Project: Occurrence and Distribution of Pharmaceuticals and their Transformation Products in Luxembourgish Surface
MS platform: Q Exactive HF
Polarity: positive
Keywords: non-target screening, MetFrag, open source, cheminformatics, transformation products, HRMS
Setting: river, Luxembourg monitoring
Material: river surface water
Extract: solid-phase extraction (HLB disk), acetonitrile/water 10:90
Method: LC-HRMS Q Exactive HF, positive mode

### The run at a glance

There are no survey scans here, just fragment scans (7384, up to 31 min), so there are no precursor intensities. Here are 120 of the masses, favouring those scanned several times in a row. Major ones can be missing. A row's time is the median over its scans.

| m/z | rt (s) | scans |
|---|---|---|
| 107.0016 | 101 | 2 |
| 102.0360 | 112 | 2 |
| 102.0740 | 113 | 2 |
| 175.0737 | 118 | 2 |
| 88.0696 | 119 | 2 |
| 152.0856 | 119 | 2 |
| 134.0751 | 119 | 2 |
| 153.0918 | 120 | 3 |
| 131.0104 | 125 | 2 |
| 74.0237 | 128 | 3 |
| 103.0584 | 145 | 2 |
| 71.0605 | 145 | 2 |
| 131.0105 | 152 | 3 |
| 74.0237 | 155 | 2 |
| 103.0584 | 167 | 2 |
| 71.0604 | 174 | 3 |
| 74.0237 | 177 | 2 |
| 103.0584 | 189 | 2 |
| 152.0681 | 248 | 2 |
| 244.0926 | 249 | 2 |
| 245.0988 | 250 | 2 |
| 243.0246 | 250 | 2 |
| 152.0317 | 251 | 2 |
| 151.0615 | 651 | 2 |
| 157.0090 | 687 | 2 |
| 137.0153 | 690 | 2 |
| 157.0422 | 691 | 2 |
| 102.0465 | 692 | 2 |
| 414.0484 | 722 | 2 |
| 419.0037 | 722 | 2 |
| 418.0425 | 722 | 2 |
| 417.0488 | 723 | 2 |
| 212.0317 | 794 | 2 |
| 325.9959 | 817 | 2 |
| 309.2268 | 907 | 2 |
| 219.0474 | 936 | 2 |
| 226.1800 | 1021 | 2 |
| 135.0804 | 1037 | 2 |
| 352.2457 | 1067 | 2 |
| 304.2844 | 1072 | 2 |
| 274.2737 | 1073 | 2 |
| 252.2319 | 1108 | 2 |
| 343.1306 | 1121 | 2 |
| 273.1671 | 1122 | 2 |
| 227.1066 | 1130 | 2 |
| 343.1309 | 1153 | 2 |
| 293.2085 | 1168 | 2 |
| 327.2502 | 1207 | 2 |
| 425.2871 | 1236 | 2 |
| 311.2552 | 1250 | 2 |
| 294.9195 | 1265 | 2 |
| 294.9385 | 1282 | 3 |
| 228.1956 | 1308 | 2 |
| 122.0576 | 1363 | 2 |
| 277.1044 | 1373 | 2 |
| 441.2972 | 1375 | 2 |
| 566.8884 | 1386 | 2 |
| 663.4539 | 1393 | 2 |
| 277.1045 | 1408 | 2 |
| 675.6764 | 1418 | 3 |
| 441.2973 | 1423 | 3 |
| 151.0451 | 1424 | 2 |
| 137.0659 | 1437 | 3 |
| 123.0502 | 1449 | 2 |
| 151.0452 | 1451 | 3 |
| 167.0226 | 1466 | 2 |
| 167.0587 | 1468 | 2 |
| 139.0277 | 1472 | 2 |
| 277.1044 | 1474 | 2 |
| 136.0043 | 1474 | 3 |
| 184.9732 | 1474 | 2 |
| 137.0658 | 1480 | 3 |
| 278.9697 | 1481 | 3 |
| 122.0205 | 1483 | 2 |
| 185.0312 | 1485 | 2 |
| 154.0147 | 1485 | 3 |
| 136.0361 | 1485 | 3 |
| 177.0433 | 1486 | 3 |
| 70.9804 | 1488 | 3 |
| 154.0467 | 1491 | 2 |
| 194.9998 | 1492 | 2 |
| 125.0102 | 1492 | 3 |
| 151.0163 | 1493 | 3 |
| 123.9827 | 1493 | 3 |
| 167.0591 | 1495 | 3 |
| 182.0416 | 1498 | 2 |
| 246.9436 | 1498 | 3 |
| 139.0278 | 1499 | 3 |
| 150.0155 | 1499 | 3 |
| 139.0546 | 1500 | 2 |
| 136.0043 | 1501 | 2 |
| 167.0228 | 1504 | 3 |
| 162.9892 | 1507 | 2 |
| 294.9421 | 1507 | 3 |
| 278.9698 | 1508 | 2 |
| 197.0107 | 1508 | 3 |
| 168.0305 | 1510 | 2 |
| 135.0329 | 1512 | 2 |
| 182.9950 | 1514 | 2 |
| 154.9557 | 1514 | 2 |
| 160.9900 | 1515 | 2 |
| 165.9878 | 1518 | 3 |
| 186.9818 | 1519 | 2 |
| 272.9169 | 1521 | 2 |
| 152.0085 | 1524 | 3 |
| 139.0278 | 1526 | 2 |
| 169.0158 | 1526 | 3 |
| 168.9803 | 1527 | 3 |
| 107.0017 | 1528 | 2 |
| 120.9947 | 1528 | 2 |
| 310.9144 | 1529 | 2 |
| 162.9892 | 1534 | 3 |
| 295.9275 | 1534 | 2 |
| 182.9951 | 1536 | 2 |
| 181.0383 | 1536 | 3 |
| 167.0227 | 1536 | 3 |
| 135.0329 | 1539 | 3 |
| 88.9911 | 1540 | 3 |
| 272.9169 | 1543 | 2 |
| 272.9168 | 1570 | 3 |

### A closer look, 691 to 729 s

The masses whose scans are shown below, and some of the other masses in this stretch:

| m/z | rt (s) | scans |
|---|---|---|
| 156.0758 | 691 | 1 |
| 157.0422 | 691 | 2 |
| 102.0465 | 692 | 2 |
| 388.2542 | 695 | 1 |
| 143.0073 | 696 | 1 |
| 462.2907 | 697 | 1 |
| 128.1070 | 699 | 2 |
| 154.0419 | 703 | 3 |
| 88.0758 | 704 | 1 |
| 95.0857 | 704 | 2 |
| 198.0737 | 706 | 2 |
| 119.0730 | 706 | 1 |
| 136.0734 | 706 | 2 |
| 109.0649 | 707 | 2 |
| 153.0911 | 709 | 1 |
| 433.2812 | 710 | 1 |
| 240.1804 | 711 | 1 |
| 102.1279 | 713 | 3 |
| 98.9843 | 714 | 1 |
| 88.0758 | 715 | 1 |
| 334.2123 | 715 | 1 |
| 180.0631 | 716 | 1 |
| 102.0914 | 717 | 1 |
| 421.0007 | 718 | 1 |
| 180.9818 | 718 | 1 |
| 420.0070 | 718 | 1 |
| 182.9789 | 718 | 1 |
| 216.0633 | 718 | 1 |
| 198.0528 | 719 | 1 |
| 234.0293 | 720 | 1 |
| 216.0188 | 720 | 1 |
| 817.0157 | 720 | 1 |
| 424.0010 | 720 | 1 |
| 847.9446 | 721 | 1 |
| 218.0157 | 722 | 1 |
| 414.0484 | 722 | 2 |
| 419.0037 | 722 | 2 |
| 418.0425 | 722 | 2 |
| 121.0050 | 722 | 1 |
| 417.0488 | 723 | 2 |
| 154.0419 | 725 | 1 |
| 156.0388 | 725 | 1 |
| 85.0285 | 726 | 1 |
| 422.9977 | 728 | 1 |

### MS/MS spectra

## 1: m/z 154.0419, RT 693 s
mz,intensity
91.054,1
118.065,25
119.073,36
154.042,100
Composition C8H9ClN+; not identified further. (p = 0.99).
Peak formulas, by exact mass:
  91.054 = C7H7+ loss of CH2ClN
  118.065 = C8H8N+ loss of HCl
  119.073 = C8H9N+•
  154.042 = C8H9ClN+ precursor
Possible structures for C8H8ClN [M+H]+ (probability):
  5-chloro-2,3-dihydro-1H-indole, Clc1ccc2c(c1)CCN2, p=0.12
  4-chloro-2,3-dihydro-1H-indole, Clc1cccc2c1CCN2, p=0.08
  7-chloro-2,3-dihydro-1H-indole, Clc1cccc2c1NCC2, p=0.07
  6-chloro-2,3-dihydro-1H-indole, Clc1ccc2c(c1)NCC2, p=0.03
  other, p=0.70

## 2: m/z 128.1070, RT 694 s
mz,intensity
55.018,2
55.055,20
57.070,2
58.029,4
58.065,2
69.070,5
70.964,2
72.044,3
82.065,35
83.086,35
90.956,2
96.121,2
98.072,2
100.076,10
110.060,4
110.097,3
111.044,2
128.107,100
Composition C7H14NO+; not identified further. (p = 1.00).
Peak formulas, by exact mass:
  55.018 = C3H3O+ loss of C4H11N
  55.055 = C4H7+ loss of C3H7NO
  57.070 = C4H9+ loss of C3H5NO
  58.029 = C2H4NO+ loss of C5H10
  58.065 = C3H8N+ loss of C4H6O
  69.070 = C5H9+ loss of C2H5NO
  72.044 = C3H6NO+ loss of C4H8
  82.065 = C5H8N+ loss of C2H6O
  83.086 = C6H11+ loss of CH3NO
  100.076 = C5H10NO+ loss of C2H4
  110.097 = C7H12N+ loss of H2O
  128.107 = C7H14NO+ precursor
Possible structures for C7H13NO [M+H]+ (probability):
  N-Cyclohexylformamide, O=CNC1CCCCC1, p=0.21
  other, p=0.79

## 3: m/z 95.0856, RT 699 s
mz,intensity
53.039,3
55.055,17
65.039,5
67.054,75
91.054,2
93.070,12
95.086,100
Composition C7H11+; not identified further. (p = 1.00).
Peak formulas, by exact mass:
  55.055 = C4H7+ loss of C3H4
  65.039 = C5H5+ loss of C2H6
  67.054 = C5H7+ loss of C2H4
  95.086 = C7H11+ precursor
Possible structures for C7H12O [M+H-H2O]+ (probability):
  2E,4Z-Heptadien-1-ol, CCC=CC=CCO, p=0.11
  other, p=0.89

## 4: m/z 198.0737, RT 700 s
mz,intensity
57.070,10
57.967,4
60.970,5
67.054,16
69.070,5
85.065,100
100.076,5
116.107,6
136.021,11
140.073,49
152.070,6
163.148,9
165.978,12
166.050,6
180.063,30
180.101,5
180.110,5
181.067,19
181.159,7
Ion formula probably C9H12NO4+.

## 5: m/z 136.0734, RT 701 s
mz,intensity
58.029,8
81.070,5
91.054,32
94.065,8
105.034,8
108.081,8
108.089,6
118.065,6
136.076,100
Composition C8H10NO+; not identified further. (p = 0.92).
Peak formulas, by exact mass:
  58.029 = C2H4NO+ loss of C6H6
  81.070 = C6H9+ loss of C2HNO
  91.054 = C7H7+ loss of CH3NO
  94.065 = C6H8N+ loss of C2H2O
  105.034 = C7H5O+ loss of CH5N
  108.081 = C7H10N+ loss of CO
  118.065 = C8H8N+ loss of H2O
  136.076 = C8H10NO+ precursor

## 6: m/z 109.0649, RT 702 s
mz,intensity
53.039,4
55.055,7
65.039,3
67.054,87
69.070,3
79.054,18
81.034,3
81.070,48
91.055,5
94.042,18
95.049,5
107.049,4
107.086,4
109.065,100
Composition C7H9O+; not identified further. (p = 1.00).
Peak formulas, by exact mass:
  53.039 = C4H5+ loss of C3H4O
  55.055 = C4H7+ loss of C3H2O
  67.054 = C5H7+ loss of C2H2O
  79.054 = C6H7+ loss of CH2O
  81.070 = C6H9+ loss of CO
  91.055 = C7H7+ loss of H2O
  94.042 = C6H6O+•
  95.049 = C6H7O+ loss of CH2
  109.065 = C7H9O+ precursor

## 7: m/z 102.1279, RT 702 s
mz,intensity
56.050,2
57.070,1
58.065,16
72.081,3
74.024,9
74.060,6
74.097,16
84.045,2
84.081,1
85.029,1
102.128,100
Likely formula C6H15N ([M+H]+, ion C6H16N+). (p = 0.99).
Peak formulas, by exact mass:
  57.070 = C4H9+ loss of C2H7N
  58.065 = C3H8N+ loss of C3H8
  72.081 = C4H10N+ loss of C2H6
  74.097 = C4H12N+ loss of C2H4
  102.128 = C6H16N+ precursor
Possible structures for C6H15N [M+H]+ (probability):
  Triethylamine, CCN(CC)CC, p=0.57
  hexylamine, CCCCCCN, p=0.04
  other, p=0.39

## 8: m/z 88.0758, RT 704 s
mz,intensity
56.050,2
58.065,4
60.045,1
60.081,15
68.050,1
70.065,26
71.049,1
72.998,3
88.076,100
Likely formula C4H9NO ([M+H]+, ion C4H10NO+). (p = 0.79).
Peak formulas, by exact mass:
  56.050 = C3H6N+ loss of CH4O
  58.065 = C3H8N+ loss of CH2O
  60.045 = C2H6NO+ loss of C2H4
  60.081 = C3H10N+ loss of CO
  70.065 = C4H8N+ loss of H2O
  71.049 = C4H7O+ loss of NH3
  88.076 = C4H10NO+ precursor
Possible structures for C4H9NO [M+H]+ (probability):
  2-methylazetidin-2-ol, CC1(O)CCN1, p=0.04
  3-aminobut-3-en-2-ol, C=C(N)C(C)O, p=0.04
  1-imino-2-methylpropan-2-ol, CC(C)(O)C=N, p=0.03
  other, p=0.89

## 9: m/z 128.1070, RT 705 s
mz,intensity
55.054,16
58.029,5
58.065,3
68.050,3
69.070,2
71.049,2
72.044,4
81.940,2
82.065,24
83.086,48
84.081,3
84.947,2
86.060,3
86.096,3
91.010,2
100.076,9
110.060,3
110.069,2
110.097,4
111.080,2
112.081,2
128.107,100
Composition C7H14NO+; not identified further. (p = 1.00).
Peak formulas, by exact mass:
  55.054 = C4H7+ loss of C3H7NO
  58.029 = C2H4NO+ loss of C5H10
  58.065 = C3H8N+ loss of C4H6O
  68.050 = C4H6N+ loss of C3H8O
  69.070 = C5H9+ loss of C2H5NO
  71.049 = C4H7O+ loss of C3H7N
  72.044 = C3H6NO+ loss of C4H8
  82.065 = C5H8N+ loss of C2H6O
  83.086 = C6H11+ loss of CH3NO
  84.081 = C5H10N+ loss of C2H4O
  86.060 = C4H8NO+ loss of C3H6
  86.096 = C5H12N+ loss of C2H2O
  100.076 = C5H10NO+ loss of C2H4
  110.097 = C7H12N+ loss of H2O
  111.080 = C7H11O+ loss of NH3
  128.107 = C7H14NO+ precursor
Possible structures for C7H13NO [M+H]+ (probability):
  N-Cyclohexylformamide, O=CNC1CCCCC1, p=0.21
  other, p=0.79

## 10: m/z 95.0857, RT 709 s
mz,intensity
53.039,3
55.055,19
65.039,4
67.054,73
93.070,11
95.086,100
Composition C7H11+; not identified further. (p = 1.00).
Peak formulas, by exact mass:
  55.055 = C4H7+ loss of C3H4
  65.039 = C5H5+ loss of C2H6
  67.054 = C5H7+ loss of C2H4
  95.086 = C7H11+ precursor

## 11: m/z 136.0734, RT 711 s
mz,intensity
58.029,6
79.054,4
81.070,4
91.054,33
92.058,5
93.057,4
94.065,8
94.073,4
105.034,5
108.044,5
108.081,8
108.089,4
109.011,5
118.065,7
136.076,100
Composition C8H10NO+; not identified further. (p = 0.92).
Peak formulas, by exact mass:
  58.029 = C2H4NO+ loss of C6H6
  79.054 = C6H7+ loss of C2H3NO
  81.070 = C6H9+ loss of C2HNO
  91.054 = C7H7+ loss of CH3NO
  94.065 = C6H8N+ loss of C2H2O
  105.034 = C7H5O+ loss of CH5N
  108.044 = C6H6NO+ loss of C2H4
  108.081 = C7H10N+ loss of CO
  118.065 = C8H8N+ loss of H2O
  136.076 = C8H10NO+ precursor

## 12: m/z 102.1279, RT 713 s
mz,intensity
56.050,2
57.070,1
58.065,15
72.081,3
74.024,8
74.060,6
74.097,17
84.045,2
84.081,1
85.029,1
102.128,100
Likely formula C6H15N ([M+H]+, ion C6H16N+). (p = 0.98).
Peak formulas, by exact mass:
  57.070 = C4H9+ loss of C2H7N
  58.065 = C3H8N+ loss of C3H8
  72.081 = C4H10N+ loss of C2H6
  74.097 = C4H12N+ loss of C2H4
  102.128 = C6H16N+ precursor
Possible structures for C6H15N [M+H]+ (probability):
  Triethylamine, CCN(CC)CC, p=0.57
  hexylamine, CCCCCCN, p=0.04
  other, p=0.39

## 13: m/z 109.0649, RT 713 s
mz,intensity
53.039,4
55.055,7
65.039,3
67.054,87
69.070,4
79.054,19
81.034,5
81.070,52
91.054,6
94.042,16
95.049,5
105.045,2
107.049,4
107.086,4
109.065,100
Composition C7H9O+; not identified further. Possibly formed in the source. (p = 1.00).
Peak formulas, by exact mass:
  53.039 = C4H5+ loss of C3H4O
  55.055 = C4H7+ loss of C3H2O
  67.054 = C5H7+ loss of C2H2O
  79.054 = C6H7+ loss of CH2O
  81.034 = C5H5O+ loss of C2H4
  81.070 = C6H9+ loss of CO
  91.054 = C7H7+ loss of H2O
  94.042 = C6H6O+•
  95.049 = C6H7O+ loss of CH2
  109.065 = C7H9O+ precursor

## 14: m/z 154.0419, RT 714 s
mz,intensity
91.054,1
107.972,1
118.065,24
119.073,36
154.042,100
Composition C8H9ClN+; not identified further. (p = 0.99).
Peak formulas, by exact mass:
  118.065 = C8H8N+ loss of HCl
  119.073 = C8H9N+•
  154.042 = C8H9ClN+ precursor
Possible structures for C8H8ClN [M+H]+ (probability):
  5-chloro-2,3-dihydro-1H-indole, Clc1ccc2c(c1)CCN2, p=0.12
  4-chloro-2,3-dihydro-1H-indole, Clc1cccc2c1CCN2, p=0.08
  7-chloro-2,3-dihydro-1H-indole, Clc1cccc2c1NCC2, p=0.07
  6-chloro-2,3-dihydro-1H-indole, Clc1ccc2c(c1)NCC2, p=0.03
  other, p=0.70

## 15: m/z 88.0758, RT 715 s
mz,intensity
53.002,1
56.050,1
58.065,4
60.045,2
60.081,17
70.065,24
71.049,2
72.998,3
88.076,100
Likely formula C4H9NO ([M+H]+, ion C4H10NO+). (p = 0.79).
Peak formulas, by exact mass:
  56.050 = C3H6N+ loss of CH4O
  58.065 = C3H8N+ loss of CH2O
  60.045 = C2H6NO+ loss of C2H4
  60.081 = C3H10N+ loss of CO
  70.065 = C4H8N+ loss of H2O
  71.049 = C4H7O+ loss of NH3
  88.076 = C4H10NO+ precursor
Possible structures for C4H9NO [M+H]+ (probability):
  2-methylazetidin-2-ol, CC1(O)CCN1, p=0.04
  3-aminobut-3-en-2-ol, C=C(N)C(C)O, p=0.04
  1-imino-2-methylpropan-2-ol, CC(C)(O)C=N, p=0.03
  other, p=0.89

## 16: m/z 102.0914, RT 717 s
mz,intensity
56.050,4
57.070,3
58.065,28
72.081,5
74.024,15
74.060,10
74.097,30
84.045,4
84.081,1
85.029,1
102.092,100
Composition C5H12NO+; not identified further. (p = 1.00).
Peak formulas, by exact mass:
  56.050 = C3H6N+ loss of C2H6O
  57.070 = C4H9+ loss of CH3NO
  58.065 = C3H8N+ loss of C2H4O
  72.081 = C4H10N+ loss of CH2O
  74.060 = C3H8NO+ loss of C2H4
  74.097 = C4H12N+ loss of CO
  102.092 = C5H12NO+ precursor

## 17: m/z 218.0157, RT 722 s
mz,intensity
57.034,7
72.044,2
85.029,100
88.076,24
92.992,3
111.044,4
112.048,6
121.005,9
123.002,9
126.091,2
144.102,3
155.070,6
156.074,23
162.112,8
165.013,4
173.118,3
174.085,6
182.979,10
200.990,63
Precursor loses NH3 to 200.990.

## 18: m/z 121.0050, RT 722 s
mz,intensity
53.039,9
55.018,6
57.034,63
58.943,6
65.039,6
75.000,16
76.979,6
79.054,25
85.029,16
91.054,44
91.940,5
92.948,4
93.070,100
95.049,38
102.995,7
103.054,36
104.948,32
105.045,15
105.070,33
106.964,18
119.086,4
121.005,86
Ion formula probably C5H6KO+. This ion alone may not settle the call.

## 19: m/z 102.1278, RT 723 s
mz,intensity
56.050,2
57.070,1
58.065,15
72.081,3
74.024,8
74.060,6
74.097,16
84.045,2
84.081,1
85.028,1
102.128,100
Likely formula C6H15N ([M+H]+, ion C6H16N+). (p = 0.98). Likely class: Organonitrogen compounds.
Peak formulas, by exact mass:
  57.070 = C4H9+ loss of C2H7N
  58.065 = C3H8N+ loss of C3H8
  72.081 = C4H10N+ loss of C2H6
  74.097 = C4H12N+ loss of C2H4
  102.128 = C6H16N+ precursor
Possible structures for C6H15N [M+H]+ (probability):
  Triethylamine, CCN(CC)CC, p=0.57
  hexylamine, CCCCCCN, p=0.04
  other, p=0.39

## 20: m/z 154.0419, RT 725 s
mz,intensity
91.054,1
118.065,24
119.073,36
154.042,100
Composition C8H9ClN+; not identified further. (p = 0.99).
Peak formulas, by exact mass:
  91.054 = C7H7+ loss of CH2ClN
  118.065 = C8H8N+ loss of HCl
  119.073 = C8H9N+•
  154.042 = C8H9ClN+ precursor
Possible structures for C8H8ClN [M+H]+ (probability):
  5-chloro-2,3-dihydro-1H-indole, Clc1ccc2c(c1)CCN2, p=0.12
  4-chloro-2,3-dihydro-1H-indole, Clc1cccc2c1CCN2, p=0.08
  7-chloro-2,3-dihydro-1H-indole, Clc1cccc2c1NCC2, p=0.07
  6-chloro-2,3-dihydro-1H-indole, Clc1ccc2c(c1)NCC2, p=0.03
  other, p=0.70

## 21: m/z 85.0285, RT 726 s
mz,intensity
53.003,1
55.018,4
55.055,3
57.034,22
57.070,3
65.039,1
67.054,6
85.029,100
Likely formula C4H4O2 ([M+H]+, ion C4H5O2+). (p = 0.78).
Peak formulas, by exact mass:
  53.003 = C3HO+ loss of CH4O
  55.018 = C3H3O+ loss of CH2O
  57.034 = C3H5O+ loss of CO
  85.029 = C4H5O2+ precursor

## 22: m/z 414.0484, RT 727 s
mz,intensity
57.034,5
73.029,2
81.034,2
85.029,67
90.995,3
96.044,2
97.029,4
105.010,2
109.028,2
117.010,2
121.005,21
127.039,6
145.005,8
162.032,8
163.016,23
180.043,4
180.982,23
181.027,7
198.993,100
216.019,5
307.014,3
Sucralose, C12H19Cl3O8, [M+NH4]+, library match (level 2). SMILES O(C1OC(CO)C(Cl)C(O)C1O)C1(CCl)OC(CCl)C(O)C1O Isomers are not excluded.
Peak formulas, by exact mass:
  85.029 = C4H5O2+
  121.005 = C4H6ClO2+
  127.039 = C6H7O3+
  145.005 = C6H6ClO2+
  162.032 = C6H9ClNO2+
  163.016 = C6H8ClO3+
  180.043 = C6H11ClNO3+
  180.982 = C6H7Cl2O2+
  198.993 = C6H9Cl2O3+

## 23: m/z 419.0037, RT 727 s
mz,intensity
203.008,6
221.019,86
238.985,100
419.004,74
Elutes with scan 22, and together they fit one molecule, C12H19Cl3O8, as [M+NH4]+ there and [M+Na]+ here. [M+Na]+ of C12H19Cl3O8: Sucralose, OCC1OC(OC2(CCl)OC(CCl)C(O)C2O)C(O)C(O)C1Cl, or an isomer much like it. (p = 0.96). Likely class: Organooxygen compounds.
Peak formulas, by exact mass:
  203.008 = C6H9ClNaO4+
  221.019 = C6H11ClNaO5+ loss of C6H8Cl2O3
  238.985 = C6H10Cl2NaO4+ loss of C6H9ClO4
  419.004 = C12H19Cl3NaO8+ precursor
Possible structures for C12H19Cl3O8 [M+Na]+ (probability):
  Sucralose, OCC1OC(OC2(CCl)OC(CCl)C(O)C2O)C(O)C(O)C1Cl, p=0.50
  other, p=0.50

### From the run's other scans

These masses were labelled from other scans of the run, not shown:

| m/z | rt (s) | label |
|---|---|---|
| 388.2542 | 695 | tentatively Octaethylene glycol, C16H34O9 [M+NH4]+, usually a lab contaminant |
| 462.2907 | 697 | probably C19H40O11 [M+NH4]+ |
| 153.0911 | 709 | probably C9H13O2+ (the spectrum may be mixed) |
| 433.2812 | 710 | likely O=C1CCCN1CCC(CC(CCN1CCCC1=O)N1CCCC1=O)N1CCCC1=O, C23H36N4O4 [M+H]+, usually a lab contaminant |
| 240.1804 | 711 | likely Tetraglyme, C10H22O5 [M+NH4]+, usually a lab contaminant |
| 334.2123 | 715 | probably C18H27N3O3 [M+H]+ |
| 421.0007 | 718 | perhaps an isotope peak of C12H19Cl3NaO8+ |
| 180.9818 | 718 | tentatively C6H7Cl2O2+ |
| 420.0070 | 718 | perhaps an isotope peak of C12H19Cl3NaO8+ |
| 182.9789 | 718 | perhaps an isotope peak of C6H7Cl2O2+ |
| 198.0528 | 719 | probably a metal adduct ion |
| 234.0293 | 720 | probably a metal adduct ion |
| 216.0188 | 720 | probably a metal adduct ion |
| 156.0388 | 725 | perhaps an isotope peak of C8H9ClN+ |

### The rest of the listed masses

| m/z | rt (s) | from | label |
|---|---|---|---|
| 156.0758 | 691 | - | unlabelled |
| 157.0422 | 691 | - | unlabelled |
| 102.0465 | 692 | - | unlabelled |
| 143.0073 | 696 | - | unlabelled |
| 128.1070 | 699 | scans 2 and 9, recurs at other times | C7H14NO+ (perhaps background, or a peak's tail) |
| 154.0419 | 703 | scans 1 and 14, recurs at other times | C8H9ClN+ (perhaps background, or a peak's tail) |
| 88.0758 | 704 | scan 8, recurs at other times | probably C4H9NO [M+H]+ (perhaps background, or a peak's tail) |
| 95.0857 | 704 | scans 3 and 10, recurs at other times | C7H11+ (perhaps background, or a peak's tail) |
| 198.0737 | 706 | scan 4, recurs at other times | tentatively C9H12NO4+ (perhaps background, or a peak's tail) |
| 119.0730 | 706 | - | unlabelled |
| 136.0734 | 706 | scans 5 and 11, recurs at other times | C8H10NO+ (perhaps background, or a peak's tail) |
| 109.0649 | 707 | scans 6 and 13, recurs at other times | C7H9O+ (perhaps background, or a peak's tail) |
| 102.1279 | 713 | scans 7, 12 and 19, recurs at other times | probably C6H15N [M+H]+ (perhaps background, or a peak's tail) |
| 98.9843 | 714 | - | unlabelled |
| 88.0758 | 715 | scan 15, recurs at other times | probably C4H9NO [M+H]+ (perhaps background, or a peak's tail) |
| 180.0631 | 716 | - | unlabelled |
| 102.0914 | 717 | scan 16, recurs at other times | C5H12NO+ (perhaps background, or a peak's tail) |
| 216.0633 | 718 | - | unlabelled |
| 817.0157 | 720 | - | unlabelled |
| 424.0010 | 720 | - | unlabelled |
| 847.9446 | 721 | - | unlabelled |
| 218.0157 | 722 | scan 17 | unlabelled |
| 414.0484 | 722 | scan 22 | putatively Sucralose or an isomer, C12H19Cl3O8 [M+NH4]+ |
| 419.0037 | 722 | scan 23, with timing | probably [M+Na]+ of the molecule that gives 414.0484 (putatively Sucralose or an isomer) |
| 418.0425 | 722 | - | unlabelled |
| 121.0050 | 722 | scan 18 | tentatively C5H6KO+ |
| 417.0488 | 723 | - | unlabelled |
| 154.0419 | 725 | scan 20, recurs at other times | C8H9ClN+ (perhaps background, or a peak's tail) |
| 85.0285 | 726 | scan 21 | probably C4H4O2 [M+H]+ |
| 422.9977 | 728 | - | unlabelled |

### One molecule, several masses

- At 722 s, 2 masses probably come from one molecule, putatively Sucralose or an isomer (C12H19Cl3O8): 414.0484 [M+NH4]+ and 419.0037 [M+Na]+.